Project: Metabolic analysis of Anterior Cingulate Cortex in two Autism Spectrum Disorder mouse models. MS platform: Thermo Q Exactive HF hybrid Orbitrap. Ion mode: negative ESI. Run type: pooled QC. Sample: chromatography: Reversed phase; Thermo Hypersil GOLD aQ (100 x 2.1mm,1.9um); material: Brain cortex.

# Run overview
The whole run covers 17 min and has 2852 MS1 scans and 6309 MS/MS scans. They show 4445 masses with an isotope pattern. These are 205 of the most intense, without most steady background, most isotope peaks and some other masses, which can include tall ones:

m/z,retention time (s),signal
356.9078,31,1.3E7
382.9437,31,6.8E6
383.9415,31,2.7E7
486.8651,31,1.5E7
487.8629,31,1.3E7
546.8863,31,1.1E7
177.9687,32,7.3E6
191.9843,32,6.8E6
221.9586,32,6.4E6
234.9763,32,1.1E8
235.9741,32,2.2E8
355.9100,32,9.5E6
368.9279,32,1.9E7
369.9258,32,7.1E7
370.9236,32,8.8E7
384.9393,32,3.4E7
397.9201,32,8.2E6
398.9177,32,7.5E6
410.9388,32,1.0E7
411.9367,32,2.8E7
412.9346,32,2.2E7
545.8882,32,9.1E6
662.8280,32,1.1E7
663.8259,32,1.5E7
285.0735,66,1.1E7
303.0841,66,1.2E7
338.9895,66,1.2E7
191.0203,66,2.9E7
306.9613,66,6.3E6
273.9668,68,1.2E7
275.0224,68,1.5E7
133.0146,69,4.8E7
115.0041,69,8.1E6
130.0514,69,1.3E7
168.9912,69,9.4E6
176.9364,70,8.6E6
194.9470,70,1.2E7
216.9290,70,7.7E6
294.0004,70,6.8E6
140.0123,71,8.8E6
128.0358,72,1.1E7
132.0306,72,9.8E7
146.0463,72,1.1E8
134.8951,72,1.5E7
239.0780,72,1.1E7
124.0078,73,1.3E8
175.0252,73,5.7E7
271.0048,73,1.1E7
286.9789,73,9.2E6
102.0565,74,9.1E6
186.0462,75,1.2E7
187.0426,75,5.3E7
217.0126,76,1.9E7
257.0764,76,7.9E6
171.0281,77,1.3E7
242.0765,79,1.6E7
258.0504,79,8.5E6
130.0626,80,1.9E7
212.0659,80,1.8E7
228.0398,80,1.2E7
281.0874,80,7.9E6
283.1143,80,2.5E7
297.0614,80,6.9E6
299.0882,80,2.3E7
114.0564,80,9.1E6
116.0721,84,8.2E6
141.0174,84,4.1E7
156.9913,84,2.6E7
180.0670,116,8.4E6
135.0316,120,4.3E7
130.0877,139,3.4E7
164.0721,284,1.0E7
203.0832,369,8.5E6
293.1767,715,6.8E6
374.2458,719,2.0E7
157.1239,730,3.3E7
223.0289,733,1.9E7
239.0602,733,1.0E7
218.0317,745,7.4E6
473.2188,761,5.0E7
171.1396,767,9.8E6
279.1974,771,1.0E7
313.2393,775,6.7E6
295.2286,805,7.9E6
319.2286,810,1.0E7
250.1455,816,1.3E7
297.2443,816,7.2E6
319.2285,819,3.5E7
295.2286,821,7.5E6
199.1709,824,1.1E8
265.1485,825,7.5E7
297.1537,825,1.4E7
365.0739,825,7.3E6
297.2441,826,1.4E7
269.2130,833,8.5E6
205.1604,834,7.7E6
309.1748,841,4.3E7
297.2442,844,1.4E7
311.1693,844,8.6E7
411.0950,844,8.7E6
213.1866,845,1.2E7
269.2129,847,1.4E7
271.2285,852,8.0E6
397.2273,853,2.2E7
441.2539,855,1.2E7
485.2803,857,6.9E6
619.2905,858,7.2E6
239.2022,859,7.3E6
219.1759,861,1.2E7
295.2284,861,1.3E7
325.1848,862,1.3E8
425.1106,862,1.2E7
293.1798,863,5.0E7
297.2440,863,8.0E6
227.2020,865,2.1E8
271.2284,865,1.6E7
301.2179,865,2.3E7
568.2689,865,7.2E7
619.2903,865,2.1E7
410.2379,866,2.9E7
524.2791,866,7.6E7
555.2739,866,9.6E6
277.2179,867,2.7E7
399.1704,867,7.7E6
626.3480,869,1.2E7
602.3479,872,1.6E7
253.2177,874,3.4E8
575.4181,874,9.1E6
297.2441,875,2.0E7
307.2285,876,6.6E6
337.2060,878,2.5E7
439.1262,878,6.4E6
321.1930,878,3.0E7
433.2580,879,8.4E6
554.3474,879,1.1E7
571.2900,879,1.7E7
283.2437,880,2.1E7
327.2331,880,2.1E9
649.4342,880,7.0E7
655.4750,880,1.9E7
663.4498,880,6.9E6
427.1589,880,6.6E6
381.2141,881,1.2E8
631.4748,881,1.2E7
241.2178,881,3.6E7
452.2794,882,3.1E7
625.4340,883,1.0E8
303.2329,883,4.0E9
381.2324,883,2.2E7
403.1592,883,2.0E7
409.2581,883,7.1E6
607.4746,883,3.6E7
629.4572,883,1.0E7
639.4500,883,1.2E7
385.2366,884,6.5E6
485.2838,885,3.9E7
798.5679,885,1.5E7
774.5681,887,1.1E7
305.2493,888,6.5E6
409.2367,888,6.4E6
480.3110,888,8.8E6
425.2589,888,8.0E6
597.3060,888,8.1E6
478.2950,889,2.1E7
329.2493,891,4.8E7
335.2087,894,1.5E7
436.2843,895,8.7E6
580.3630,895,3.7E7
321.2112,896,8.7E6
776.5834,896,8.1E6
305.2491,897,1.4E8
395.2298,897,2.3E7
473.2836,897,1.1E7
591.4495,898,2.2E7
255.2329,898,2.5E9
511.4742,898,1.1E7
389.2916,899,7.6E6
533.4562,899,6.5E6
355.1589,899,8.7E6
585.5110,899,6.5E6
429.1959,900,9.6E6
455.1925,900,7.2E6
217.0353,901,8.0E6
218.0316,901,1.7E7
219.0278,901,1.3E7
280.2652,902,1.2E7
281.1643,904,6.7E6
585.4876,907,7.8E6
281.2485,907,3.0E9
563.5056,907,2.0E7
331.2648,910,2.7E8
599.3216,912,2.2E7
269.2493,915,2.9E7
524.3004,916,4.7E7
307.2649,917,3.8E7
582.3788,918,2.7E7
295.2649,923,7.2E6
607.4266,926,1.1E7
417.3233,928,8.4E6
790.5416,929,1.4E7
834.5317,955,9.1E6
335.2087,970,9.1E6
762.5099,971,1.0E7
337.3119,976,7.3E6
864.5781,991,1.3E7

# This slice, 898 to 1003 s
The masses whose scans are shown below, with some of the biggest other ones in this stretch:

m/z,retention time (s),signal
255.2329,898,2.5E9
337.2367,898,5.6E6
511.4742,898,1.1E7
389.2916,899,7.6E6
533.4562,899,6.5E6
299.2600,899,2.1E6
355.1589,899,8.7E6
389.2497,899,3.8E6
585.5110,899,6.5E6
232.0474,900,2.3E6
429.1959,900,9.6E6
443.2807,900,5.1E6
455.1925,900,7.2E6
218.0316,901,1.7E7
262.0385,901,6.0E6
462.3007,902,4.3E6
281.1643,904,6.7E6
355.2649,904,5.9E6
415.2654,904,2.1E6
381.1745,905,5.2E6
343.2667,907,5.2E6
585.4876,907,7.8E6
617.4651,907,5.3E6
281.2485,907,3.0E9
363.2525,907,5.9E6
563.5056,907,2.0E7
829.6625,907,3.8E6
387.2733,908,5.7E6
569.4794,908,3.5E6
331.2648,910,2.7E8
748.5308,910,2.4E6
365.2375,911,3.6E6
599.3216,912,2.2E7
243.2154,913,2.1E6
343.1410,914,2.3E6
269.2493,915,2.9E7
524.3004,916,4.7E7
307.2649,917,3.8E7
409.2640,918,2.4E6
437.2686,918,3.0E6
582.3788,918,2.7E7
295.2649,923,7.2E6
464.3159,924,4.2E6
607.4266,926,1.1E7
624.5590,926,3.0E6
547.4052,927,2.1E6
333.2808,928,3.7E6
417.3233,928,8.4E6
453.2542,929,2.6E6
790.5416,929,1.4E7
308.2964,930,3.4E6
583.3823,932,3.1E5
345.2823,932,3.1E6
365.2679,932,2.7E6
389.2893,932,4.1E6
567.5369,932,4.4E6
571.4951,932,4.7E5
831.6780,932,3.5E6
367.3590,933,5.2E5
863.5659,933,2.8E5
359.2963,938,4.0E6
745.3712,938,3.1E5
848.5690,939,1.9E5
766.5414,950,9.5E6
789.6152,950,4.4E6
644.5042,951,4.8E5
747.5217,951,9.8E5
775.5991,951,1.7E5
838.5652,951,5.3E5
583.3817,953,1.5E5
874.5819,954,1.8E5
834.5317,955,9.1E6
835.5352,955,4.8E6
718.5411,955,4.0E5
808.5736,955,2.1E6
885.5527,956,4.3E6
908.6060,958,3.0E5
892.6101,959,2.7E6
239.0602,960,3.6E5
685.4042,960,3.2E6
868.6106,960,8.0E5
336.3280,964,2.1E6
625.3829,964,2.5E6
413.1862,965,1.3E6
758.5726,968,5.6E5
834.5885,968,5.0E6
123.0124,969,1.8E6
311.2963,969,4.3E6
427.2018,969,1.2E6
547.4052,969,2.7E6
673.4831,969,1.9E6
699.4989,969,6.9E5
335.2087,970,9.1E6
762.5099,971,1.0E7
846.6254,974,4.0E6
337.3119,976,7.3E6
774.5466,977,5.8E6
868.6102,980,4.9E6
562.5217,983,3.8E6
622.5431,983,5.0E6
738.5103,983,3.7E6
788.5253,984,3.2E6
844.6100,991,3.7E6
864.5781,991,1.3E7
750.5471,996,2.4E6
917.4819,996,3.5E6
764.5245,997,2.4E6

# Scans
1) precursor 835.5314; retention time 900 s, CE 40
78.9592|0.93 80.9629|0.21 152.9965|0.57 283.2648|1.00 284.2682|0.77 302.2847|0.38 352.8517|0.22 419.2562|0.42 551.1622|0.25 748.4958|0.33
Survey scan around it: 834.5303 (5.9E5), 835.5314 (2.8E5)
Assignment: Best ion formula, uncertain: C46H77NO10P-. The selected precursor is its M+1 isotope peak.

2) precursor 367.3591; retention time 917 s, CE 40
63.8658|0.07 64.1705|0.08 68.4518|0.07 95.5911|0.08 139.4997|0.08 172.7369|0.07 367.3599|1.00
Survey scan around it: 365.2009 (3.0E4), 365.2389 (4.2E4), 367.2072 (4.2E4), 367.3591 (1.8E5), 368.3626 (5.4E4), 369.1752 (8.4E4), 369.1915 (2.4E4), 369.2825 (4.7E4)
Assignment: Best ion formula, uncertain: C24H47O2-. This scan alone may not settle the call.

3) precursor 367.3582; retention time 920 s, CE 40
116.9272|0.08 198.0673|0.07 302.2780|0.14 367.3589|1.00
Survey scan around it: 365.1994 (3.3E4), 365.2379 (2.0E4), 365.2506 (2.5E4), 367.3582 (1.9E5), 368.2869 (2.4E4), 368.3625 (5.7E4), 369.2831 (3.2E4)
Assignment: Best ion formula, uncertain: C24H47O2-. This scan alone may not settle the call.

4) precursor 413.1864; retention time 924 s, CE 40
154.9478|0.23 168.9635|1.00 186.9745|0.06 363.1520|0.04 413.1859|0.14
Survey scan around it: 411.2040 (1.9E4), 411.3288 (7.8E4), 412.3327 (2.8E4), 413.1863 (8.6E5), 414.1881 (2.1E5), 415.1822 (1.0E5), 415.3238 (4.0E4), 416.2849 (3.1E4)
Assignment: Ranked ion formulas (unconfirmed): C17H33O9S- 0.29. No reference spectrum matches.

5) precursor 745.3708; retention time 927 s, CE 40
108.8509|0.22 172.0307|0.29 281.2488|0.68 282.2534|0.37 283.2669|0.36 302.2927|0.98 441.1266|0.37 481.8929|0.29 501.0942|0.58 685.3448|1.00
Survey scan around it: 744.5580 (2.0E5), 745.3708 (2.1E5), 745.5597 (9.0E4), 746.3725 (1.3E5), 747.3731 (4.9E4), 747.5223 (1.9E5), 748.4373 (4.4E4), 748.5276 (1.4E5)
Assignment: No formula scored well. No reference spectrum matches.

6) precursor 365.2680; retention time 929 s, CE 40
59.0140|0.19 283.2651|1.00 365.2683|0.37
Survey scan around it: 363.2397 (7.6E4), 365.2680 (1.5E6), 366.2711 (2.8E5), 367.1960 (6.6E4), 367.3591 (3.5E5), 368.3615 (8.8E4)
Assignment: Best ion formula, uncertain: C20H38NaO4-. Another ion of the same compound would help confirm this. Estimated probability 0.70.
Peak assignments: 59.0140 C2H3O2-; 283.2651 C18H35O2- loss of C2H3NaO2; 365.2683 C20H38NaO4- precursor

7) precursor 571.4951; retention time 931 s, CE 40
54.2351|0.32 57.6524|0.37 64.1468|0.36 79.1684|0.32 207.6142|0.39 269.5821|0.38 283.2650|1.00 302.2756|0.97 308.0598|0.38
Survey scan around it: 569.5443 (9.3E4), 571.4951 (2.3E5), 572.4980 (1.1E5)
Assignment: Best ion formula, uncertain: C34H67O6-. Some main peaks are unassigned, so the spectrum may be mixed.

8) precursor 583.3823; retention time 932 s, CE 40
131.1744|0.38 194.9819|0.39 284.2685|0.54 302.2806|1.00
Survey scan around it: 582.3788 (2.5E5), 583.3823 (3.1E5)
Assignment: Composition C28H57NO9P-; not identified further. The selected precursor is its M+1 isotope peak.

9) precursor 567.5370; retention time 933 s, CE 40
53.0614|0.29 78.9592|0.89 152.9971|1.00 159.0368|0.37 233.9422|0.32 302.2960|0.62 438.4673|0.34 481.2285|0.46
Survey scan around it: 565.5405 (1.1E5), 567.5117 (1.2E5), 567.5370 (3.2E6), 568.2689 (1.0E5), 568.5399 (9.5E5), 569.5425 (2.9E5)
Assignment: Composition C36H71O4-; not identified further. This scan alone may not settle the call. Some main peaks are unassigned, so the spectrum may be mixed.

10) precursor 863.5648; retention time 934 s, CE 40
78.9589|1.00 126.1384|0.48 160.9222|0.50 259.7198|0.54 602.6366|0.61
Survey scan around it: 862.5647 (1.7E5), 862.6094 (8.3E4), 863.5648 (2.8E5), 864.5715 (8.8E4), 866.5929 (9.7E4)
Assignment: Composition C48H81NO10P-; not identified further. The selected precursor is its M+1 isotope peak.

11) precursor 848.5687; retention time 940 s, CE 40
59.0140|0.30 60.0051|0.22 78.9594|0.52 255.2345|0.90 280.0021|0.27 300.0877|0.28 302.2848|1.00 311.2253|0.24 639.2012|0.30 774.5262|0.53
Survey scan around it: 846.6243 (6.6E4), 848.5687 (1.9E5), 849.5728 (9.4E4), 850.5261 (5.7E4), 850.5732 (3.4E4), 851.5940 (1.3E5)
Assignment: Composition C44H83NO12P-; not identified further.

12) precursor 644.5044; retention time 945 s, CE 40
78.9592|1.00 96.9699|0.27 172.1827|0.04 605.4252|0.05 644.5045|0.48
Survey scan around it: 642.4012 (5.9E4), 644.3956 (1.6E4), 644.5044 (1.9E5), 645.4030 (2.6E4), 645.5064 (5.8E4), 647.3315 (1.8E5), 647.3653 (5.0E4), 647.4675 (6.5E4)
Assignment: Probably CerP 36:1;O2, C36H72NO6P, as [M-H]-. Estimated probability 0.81.
Peak assignments: 78.9592 O3P-; 96.9699 H2O4P-; 644.5045 C36H71NO6P- precursor

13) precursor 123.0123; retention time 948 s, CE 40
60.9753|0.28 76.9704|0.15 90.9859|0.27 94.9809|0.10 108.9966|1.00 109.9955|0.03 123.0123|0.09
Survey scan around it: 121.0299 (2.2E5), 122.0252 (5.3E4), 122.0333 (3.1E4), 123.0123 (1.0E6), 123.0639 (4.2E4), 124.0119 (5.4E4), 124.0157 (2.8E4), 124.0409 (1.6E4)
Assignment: Best ion formula, uncertain: C3H7O3S-. Estimated probability 0.63.
Peak assignments: 60.9753 CHOS- loss of C2H6O2; 76.9704 CHO2S- loss of C2H6O; 90.9859 C2H3O2S- loss of CH4O; 94.9809 CH3O3S- loss of C2H4; 108.9966 C2H5O3S- loss of CH2; 123.0123 C3H7O3S- precursor

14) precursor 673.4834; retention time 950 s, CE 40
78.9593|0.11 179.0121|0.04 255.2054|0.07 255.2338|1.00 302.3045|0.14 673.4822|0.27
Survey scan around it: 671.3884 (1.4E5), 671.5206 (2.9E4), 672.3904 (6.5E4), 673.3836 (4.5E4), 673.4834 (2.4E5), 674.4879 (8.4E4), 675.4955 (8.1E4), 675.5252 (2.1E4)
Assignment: Composition C37H70O8P-; not identified further. Estimated probability 0.95.
Peak assignments: 78.9593 O3P-; 179.0121 C5H8O5P-; 255.2338 C16H31O2-; 673.4822 C37H70O8P- precursor

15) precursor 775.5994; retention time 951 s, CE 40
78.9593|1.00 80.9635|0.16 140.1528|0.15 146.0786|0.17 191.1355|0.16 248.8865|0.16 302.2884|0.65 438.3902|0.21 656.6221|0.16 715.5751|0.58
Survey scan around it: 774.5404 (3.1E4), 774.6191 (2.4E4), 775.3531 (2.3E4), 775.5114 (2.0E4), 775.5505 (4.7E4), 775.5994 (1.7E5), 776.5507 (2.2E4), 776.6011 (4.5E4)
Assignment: Best ion formula, uncertain: C42H84N2O8P-.

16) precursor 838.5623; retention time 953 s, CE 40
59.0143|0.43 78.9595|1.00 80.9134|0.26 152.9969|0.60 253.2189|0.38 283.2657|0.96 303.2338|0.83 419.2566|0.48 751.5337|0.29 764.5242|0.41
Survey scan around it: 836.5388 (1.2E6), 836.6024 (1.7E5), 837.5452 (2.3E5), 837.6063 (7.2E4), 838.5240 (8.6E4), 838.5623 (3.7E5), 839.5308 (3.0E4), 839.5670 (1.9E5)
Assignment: Fragments are those of a phosphatidylcholine. Mass fits PC 16:1_20:4, C44H78NO8P, as [M+CH3COO]-.
Peak assignments: 59.0143 C2H3O2-; 78.9595 O3P-; 152.9969 C3H6O5P-; 253.2189 C16H29O2-; 283.2657 C18H35O2-; 303.2338 C20H31O2-; 764.5242 C43H75NO8P- loss of C3H6O2

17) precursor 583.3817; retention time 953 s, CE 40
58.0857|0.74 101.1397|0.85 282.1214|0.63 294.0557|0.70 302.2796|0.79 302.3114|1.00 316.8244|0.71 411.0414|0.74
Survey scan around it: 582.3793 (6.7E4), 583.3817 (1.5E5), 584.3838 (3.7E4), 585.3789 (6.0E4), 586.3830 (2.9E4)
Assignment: Best ion formula, uncertain: C28H57NO9P-. The selected precursor is its M+1 isotope peak.

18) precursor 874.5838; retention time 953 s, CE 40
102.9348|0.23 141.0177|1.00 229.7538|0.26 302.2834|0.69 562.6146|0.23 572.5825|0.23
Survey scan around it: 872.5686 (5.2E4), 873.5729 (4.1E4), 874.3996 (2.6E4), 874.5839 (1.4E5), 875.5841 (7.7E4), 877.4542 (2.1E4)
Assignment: Best ion formula, uncertain: C46H85NO12P-. Some main peaks are unassigned, so the spectrum may be mixed.

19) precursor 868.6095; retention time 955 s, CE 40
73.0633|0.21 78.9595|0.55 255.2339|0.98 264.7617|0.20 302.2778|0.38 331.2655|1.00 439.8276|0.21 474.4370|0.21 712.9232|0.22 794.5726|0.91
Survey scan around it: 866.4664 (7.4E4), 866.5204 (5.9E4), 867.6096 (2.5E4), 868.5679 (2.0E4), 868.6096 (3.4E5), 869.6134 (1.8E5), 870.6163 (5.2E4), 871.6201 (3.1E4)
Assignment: Lipid: PC 16:0_22:4 (C46H84NO8P, [M+CH3COO]-). Chain lengths come from the fragments; sn-positions and double-bond positions are open.
Peak assignments: 78.9595 O3P-; 255.2339 C16H31O2-; 331.2655 C22H35O2-; 794.5726 C45H81NO8P- loss of C3H6O2

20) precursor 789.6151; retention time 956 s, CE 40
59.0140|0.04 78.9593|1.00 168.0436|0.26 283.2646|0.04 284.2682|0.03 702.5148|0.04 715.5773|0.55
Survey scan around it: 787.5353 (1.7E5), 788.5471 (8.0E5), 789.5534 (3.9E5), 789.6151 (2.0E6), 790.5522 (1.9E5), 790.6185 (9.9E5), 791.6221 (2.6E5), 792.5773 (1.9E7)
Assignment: [M+CH3COO]- of SM 36:1;O2, C41H83N2O6P. Estimated probability 1.00.
Peak assignments: 59.0140 C2H3O2-; 78.9593 O3P-; 168.0436 C4H11NO4P-; 715.5773 C40H80N2O6P- loss of C3H6O2

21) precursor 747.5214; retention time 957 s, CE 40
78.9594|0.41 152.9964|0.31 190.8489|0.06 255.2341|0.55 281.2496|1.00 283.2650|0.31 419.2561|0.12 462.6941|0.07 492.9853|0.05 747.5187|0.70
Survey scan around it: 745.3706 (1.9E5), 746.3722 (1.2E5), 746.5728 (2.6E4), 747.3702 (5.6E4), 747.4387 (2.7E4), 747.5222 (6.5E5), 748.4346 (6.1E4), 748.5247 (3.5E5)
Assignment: Fragments are those of a phosphatidylglycerol (or its isomer BMP). Mass fits PG 16:0_18:1, C40H77O10P, as [M-H]-.
Peak assignments: 78.9594 O3P-; 152.9964 C3H6O5P-; 255.2341 C16H31O2-; 281.2496 C18H33O2-; 283.2650 C18H35O2-; 747.5187 C40H76O10P- precursor

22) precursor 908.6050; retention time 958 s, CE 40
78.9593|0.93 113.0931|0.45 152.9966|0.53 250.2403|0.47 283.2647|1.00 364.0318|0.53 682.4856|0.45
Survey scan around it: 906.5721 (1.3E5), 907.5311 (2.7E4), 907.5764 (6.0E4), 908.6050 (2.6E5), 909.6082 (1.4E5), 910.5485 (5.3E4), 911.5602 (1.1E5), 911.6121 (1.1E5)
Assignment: Composition C50H87NO11P-; not identified further. Estimated probability 0.94.
Peak assignments: 78.9593 O3P-; 152.9966 C3H6O5P-; 283.2647 C18H35O2-; 682.4856 C38H69NO7P-

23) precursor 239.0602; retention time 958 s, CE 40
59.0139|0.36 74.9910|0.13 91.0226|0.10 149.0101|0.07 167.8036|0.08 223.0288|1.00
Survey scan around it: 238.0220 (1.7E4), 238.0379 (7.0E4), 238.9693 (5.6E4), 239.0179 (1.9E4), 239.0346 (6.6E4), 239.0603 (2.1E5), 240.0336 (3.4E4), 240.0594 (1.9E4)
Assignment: Best ion formula, uncertain: C8H15O6S-. Estimated probability 0.66.
Peak assignments: 59.0139 C2H3O2-; 74.9910 C2H3OS-; 91.0226 C3H7OS-; 149.0101 C4H5O6- loss of C4H10S; 223.0288 C7H11O6S- loss of CH4

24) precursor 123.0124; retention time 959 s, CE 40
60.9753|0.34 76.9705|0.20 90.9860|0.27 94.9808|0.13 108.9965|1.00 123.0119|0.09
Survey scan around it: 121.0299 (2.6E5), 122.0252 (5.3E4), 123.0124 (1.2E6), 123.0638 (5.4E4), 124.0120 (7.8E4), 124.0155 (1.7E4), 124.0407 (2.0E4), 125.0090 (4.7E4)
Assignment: Best ion formula, uncertain: C3H7O3S-. Estimated probability 0.63.
Peak assignments: 60.9753 CHOS- loss of C2H6O2; 76.9705 CHO2S- loss of C2H6O; 90.9860 C2H3O2S- loss of CH4O; 94.9808 CH3O3S- loss of C2H4; 108.9965 C2H5O3S- loss of CH2; 123.0119 C3H7O3S- precursor

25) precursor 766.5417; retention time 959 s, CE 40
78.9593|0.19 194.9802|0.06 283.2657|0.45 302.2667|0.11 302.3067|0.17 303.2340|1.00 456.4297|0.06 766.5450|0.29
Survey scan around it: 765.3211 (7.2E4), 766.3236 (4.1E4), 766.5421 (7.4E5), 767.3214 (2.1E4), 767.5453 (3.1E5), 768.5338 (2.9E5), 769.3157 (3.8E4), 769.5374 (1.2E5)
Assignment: [M-H]- of PE 38:4, C43H78NO8P. Estimated probability 0.91.
Peak assignments: 78.9593 O3P-; 283.2657 C18H35O2-; 302.3067 C18H40NO2-; 303.2340 C20H31O2-; 766.5450 C43H77NO8P- precursor

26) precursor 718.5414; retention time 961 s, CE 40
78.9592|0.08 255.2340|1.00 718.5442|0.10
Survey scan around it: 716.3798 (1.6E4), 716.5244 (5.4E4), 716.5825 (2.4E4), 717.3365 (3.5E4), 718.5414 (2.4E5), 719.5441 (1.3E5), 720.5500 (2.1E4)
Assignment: Composition C39H77NO8P-; not identified further. Estimated probability 1.00. Likely class: Glycerophospholipids.
Peak assignments: 78.9592 O3P-; 255.2340 C16H31O2-; 718.5442 C39H77NO8P- precursor

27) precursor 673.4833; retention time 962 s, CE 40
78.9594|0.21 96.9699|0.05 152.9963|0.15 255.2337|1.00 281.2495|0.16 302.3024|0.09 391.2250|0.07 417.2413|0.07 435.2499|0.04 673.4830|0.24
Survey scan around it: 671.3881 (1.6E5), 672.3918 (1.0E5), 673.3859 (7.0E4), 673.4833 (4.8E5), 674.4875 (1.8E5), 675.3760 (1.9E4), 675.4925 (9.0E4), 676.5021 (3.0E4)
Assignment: The fragments point to phosphatidic acid: PA 16:0_18:1, C37H71O8P, [M-H]-.
Peak assignments: 78.9594 O3P-; 96.9699 H2O4P-; 152.9963 C3H6O5P-; 255.2337 C16H31O2-; 281.2495 C18H33O2-; 417.2413 C21H38O6P-; 673.4830 C37H70O8P- precursor

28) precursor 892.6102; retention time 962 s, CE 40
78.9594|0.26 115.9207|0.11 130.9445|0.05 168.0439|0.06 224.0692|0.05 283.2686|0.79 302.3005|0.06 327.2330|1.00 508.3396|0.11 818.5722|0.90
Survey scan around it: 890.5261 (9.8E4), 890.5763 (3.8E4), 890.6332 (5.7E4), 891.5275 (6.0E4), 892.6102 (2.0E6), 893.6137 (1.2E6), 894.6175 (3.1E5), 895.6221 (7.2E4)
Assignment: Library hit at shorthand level: PC 40:6 | C48H84NO8P | [M+CH3COO]-.
Peak assignments: 168.0439 C4H11NO4P-; 224.0692 C7H15NO5P-; 327.2330 C22H31O2-

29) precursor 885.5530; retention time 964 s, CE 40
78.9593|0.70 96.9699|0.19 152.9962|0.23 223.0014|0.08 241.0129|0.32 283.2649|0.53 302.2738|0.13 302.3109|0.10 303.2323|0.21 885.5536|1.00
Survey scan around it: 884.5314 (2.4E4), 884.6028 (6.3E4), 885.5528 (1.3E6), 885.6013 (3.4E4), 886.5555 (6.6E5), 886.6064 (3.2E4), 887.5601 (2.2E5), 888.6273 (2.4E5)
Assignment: [M-H]- of PI 18:0_20:4, C47H83O13P (rule-based lipid annotation).
Peak assignments: 78.9593 O3P-; 96.9699 H2O4P-; 152.9962 C3H6O5P-; 223.0014 C6H8O7P-; 241.0129 C6H10O8P-; 283.2649 C18H35O2-; 885.5536 C47H82O13P- precursor

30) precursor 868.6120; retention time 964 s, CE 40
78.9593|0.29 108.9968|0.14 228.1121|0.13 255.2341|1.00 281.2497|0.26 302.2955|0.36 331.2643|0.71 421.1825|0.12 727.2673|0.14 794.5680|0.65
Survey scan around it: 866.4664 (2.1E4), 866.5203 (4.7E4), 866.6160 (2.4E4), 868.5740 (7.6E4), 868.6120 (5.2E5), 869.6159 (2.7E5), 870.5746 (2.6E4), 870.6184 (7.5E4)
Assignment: Lipid: PC 16:0_22:4 (C46H84NO8P, [M+CH3COO]-).
Peak assignments: 78.9593 O3P-; 255.2341 C16H31O2-; 281.2497 C18H33O2-; 331.2643 C22H35O2-

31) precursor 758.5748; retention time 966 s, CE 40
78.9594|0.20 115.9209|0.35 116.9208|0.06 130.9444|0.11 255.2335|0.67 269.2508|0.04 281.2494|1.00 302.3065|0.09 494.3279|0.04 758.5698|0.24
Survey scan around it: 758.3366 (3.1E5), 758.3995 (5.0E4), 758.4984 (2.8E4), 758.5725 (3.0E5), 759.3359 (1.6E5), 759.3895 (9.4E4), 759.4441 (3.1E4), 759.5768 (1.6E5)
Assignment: Likely formula C42H82NO8P ([M-H]-, ion C42H81NO8P-). Estimated probability 0.97.
Peak assignments: 78.9594 O3P-; 255.2335 C16H31O2-; 281.2494 C18H33O2-; 302.3065 C18H40NO2-; 494.3279 C24H49NO7P-; 758.5698 C42H81NO8P- precursor

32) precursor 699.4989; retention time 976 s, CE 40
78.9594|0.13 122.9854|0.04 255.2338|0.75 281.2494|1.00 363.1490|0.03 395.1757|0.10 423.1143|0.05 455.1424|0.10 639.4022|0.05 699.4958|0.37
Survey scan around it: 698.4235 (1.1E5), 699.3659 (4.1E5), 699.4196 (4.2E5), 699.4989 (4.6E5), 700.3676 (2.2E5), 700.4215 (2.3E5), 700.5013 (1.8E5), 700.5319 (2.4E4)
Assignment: Likely formula C39H73O8P ([M-H]-, ion C39H72O8P-). Estimated probability 0.93. Likely class: Glycerophospholipids.
Peak assignments: 78.9594 O3P-; 122.9854 C2H4O4P-; 255.2338 C16H31O2-; 281.2494 C18H33O2-; 699.4958 C39H72O8P- precursor

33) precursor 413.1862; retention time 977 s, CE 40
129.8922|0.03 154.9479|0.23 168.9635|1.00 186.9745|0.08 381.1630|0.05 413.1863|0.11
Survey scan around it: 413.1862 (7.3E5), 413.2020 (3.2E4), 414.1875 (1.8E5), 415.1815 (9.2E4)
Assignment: Ranked ion formulas (unconfirmed): C17H33O9S- 0.40. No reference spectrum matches.

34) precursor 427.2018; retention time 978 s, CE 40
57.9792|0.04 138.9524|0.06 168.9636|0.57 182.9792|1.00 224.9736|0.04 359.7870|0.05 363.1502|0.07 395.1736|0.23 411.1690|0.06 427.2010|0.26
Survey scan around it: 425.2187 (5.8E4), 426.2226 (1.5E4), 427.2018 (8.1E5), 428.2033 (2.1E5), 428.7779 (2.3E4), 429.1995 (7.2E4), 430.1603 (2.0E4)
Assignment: Ranked ion formulas (unconfirmed): C18H35O9S- 0.20. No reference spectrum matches.

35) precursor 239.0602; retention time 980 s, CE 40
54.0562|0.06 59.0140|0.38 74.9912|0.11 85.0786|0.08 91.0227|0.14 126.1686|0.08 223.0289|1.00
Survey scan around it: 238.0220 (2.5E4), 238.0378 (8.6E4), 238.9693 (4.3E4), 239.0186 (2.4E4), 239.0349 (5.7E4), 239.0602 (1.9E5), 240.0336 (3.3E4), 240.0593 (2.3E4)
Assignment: Best ion formula, uncertain: C8H15O6S-. This scan alone may not settle the call. Estimated probability 0.71.
Peak assignments: 59.0140 C2H3O2-; 74.9912 C2H3OS-; 91.0227 C3H7OS-; 223.0289 C7H11O6S- loss of CH4

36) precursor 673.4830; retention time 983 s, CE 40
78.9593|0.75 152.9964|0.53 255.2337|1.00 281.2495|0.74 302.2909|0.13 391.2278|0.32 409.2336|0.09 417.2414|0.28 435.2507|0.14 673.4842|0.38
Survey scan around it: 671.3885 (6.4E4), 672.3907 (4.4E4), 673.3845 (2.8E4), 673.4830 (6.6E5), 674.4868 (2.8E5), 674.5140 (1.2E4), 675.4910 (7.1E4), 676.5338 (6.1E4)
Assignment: Level 3: PA 16:0_18:1 | C37H71O8P | [M-H]-.
Peak assignments: 78.9593 O3P-; 152.9964 C3H6O5P-; 255.2337 C16H31O2-; 281.2495 C18H33O2-; 391.2278 C19H36O6P-; 417.2414 C21H38O6P-; 673.4842 C37H70O8P- precursor

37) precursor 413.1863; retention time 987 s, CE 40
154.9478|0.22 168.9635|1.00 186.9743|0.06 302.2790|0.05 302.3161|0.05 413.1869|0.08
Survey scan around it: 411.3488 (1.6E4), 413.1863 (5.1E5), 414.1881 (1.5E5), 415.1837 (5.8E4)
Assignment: Ranked ion formulas (unconfirmed): C17H33O9S- 0.09. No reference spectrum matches.

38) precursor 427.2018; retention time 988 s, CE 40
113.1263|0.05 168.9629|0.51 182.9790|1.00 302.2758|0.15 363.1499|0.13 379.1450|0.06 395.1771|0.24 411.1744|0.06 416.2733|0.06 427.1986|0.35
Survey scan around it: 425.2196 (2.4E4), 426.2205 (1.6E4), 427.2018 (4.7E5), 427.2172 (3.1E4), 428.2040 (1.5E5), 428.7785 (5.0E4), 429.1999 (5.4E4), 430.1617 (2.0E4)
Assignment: Ranked ion formulas (unconfirmed): C18H35O9S- 0.19. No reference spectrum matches.

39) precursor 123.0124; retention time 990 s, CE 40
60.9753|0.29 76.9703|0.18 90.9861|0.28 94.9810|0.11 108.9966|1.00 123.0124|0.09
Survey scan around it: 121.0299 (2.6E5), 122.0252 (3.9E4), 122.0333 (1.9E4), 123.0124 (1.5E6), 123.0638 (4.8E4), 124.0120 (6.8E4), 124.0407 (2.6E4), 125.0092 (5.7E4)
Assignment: Best ion formula, uncertain: C3H7O3S-. Estimated probability 0.63.
Peak assignments: 60.9753 CHOS- loss of C2H6O2; 76.9703 CHO2S- loss of C2H6O; 90.9861 C2H3O2S- loss of CH4O; 94.9810 CH3O3S- loss of C2H4; 108.9966 C2H5O3S- loss of CH2; 123.0124 C3H7O3S- precursor

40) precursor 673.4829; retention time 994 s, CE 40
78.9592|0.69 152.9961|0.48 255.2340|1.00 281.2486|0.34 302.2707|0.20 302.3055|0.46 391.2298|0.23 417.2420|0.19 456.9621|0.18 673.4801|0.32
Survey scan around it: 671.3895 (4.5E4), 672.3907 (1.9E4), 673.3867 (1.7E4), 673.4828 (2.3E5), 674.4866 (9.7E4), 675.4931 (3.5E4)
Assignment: The fragments point to phosphatidic acid: PA 16:0_18:1, C37H71O8P, [M-H]-.
Peak assignments: 78.9592 O3P-; 152.9961 C3H6O5P-; 255.2340 C16H31O2-; 281.2486 C18H33O2-; 417.2420 C21H38O6P-; 673.4801 C37H70O8P- precursor

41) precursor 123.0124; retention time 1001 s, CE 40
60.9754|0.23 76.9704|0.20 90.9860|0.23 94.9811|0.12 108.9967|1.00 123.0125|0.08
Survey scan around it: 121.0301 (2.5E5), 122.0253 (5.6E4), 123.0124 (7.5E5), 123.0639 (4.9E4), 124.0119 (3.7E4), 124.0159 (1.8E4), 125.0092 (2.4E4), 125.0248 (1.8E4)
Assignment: Best ion formula, uncertain: C3H7O3S-. Estimated probability 0.63.
Peak assignments: 60.9754 CHOS- loss of C2H6O2; 76.9704 CHO2S- loss of C2H6O; 90.9860 C2H3O2S- loss of CH4O; 94.9811 CH3O3S- loss of C2H4; 108.9967 C2H5O3S- loss of CH2; 123.0125 C3H7O3S- precursor

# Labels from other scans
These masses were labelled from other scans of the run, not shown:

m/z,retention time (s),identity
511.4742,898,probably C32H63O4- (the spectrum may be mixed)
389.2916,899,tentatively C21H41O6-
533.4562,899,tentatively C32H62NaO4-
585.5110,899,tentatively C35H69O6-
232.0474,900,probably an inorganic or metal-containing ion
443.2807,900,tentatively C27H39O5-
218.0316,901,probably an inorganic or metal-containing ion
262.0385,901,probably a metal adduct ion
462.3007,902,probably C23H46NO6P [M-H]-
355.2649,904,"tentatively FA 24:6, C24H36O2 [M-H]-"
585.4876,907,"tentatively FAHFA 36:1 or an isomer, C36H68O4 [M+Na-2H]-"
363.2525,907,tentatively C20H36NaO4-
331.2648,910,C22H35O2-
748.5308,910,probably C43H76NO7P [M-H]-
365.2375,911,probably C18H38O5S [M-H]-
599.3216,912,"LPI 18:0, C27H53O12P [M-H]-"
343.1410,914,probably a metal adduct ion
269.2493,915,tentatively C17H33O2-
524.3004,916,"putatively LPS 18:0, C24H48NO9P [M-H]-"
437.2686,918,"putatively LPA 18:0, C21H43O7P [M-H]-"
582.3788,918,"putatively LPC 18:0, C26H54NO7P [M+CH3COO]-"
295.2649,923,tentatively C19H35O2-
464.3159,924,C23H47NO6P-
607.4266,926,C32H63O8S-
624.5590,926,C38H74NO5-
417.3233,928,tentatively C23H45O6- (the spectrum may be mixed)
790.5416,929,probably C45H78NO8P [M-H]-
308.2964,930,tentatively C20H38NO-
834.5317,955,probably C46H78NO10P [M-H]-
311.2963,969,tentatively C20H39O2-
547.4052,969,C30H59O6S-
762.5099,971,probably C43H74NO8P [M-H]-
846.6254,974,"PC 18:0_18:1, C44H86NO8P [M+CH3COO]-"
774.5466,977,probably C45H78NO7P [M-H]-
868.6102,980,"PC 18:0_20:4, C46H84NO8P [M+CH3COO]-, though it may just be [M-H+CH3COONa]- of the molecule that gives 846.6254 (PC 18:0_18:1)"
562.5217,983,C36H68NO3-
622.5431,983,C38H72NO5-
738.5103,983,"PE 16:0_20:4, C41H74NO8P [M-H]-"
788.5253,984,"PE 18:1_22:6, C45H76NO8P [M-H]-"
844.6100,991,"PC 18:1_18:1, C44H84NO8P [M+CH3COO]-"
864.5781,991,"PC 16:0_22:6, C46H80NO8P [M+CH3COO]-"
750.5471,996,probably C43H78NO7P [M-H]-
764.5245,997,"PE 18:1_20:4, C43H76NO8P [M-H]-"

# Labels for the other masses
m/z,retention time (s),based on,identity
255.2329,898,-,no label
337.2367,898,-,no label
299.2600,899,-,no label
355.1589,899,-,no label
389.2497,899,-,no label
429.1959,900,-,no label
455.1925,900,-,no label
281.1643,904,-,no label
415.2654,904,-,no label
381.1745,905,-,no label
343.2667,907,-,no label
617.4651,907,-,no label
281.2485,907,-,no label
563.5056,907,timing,probably [M-H]- of the molecule that gives 585.4876 (tentatively FAHFA 36:1 or an isomer)
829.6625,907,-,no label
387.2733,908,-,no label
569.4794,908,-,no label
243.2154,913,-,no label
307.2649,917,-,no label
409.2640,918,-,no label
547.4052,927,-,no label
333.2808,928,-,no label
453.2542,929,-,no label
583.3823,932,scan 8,perhaps an isotope peak of C28H57NO9P-
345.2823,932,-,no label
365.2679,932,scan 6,tentatively C20H38NaO4-
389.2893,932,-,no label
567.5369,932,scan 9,probably C36H71O4- (the spectrum may be mixed)
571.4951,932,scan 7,tentatively C34H67O6- (the spectrum may be mixed)
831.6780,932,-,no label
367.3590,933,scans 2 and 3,tentatively C24H47O2-
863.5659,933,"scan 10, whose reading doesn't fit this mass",no label
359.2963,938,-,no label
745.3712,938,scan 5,no label
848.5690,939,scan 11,probably C44H83NO12P-
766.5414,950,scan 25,"PE 38:4, C43H78NO8P [M-H]-"
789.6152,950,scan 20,"SM 36:1;O2, C41H83N2O6P [M+CH3COO]-"
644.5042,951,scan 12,"likely CerP 36:1;O2, C36H72NO6P [M-H]-"
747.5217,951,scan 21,"PG 16:0_18:1 or its isomer BMP, C40H77O10P [M-H]-"
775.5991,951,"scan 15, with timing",probably [M+HCOO]- of the molecule that gives 789.6152 (SM 36:1;O2)
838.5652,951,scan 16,"PC 16:1_20:4, C44H78NO8P [M+CH3COO]-"
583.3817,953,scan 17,perhaps an isotope peak of C28H57NO9P-
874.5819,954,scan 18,tentatively C46H85NO12P- (the spectrum may be mixed)
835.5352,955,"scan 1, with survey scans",probably an isotope peak of 834.5317
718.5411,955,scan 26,C39H77NO8P-
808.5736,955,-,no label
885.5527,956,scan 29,"PI 18:0_20:4, C47H83O13P [M-H]-"
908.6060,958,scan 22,C50H87NO11P-
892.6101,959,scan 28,"putatively PC 40:6, C48H84NO8P [M+CH3COO]-"
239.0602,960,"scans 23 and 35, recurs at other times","tentatively C8H15O6S- (perhaps background, or a peak's tail)"
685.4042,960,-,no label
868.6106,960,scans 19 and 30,"PC 16:0_22:4, C46H84NO8P [M+CH3COO]-"
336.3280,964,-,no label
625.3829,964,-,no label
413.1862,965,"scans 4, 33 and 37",no label
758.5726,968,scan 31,probably C42H82NO8P [M-H]-
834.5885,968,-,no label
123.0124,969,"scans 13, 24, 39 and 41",tentatively C3H7O3S-
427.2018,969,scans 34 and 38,no label
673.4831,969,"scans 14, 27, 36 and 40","PA 16:0_18:1, C37H71O8P [M-H]-"
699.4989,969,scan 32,probably C39H73O8P [M-H]-
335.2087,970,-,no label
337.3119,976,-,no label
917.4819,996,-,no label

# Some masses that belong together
- At 907 s, 2 masses probably come from one molecule, tentatively FAHFA 36:1 or an isomer (C36H68O4): 585.4876 [M+Na-2H]- and 563.5056 [M-H]-.
- At 950 s, 2 masses probably come from one molecule, SM 36:1;O2 (C41H83N2O6P): 789.6152 [M+CH3COO]- and 775.5991 [M+HCOO]-.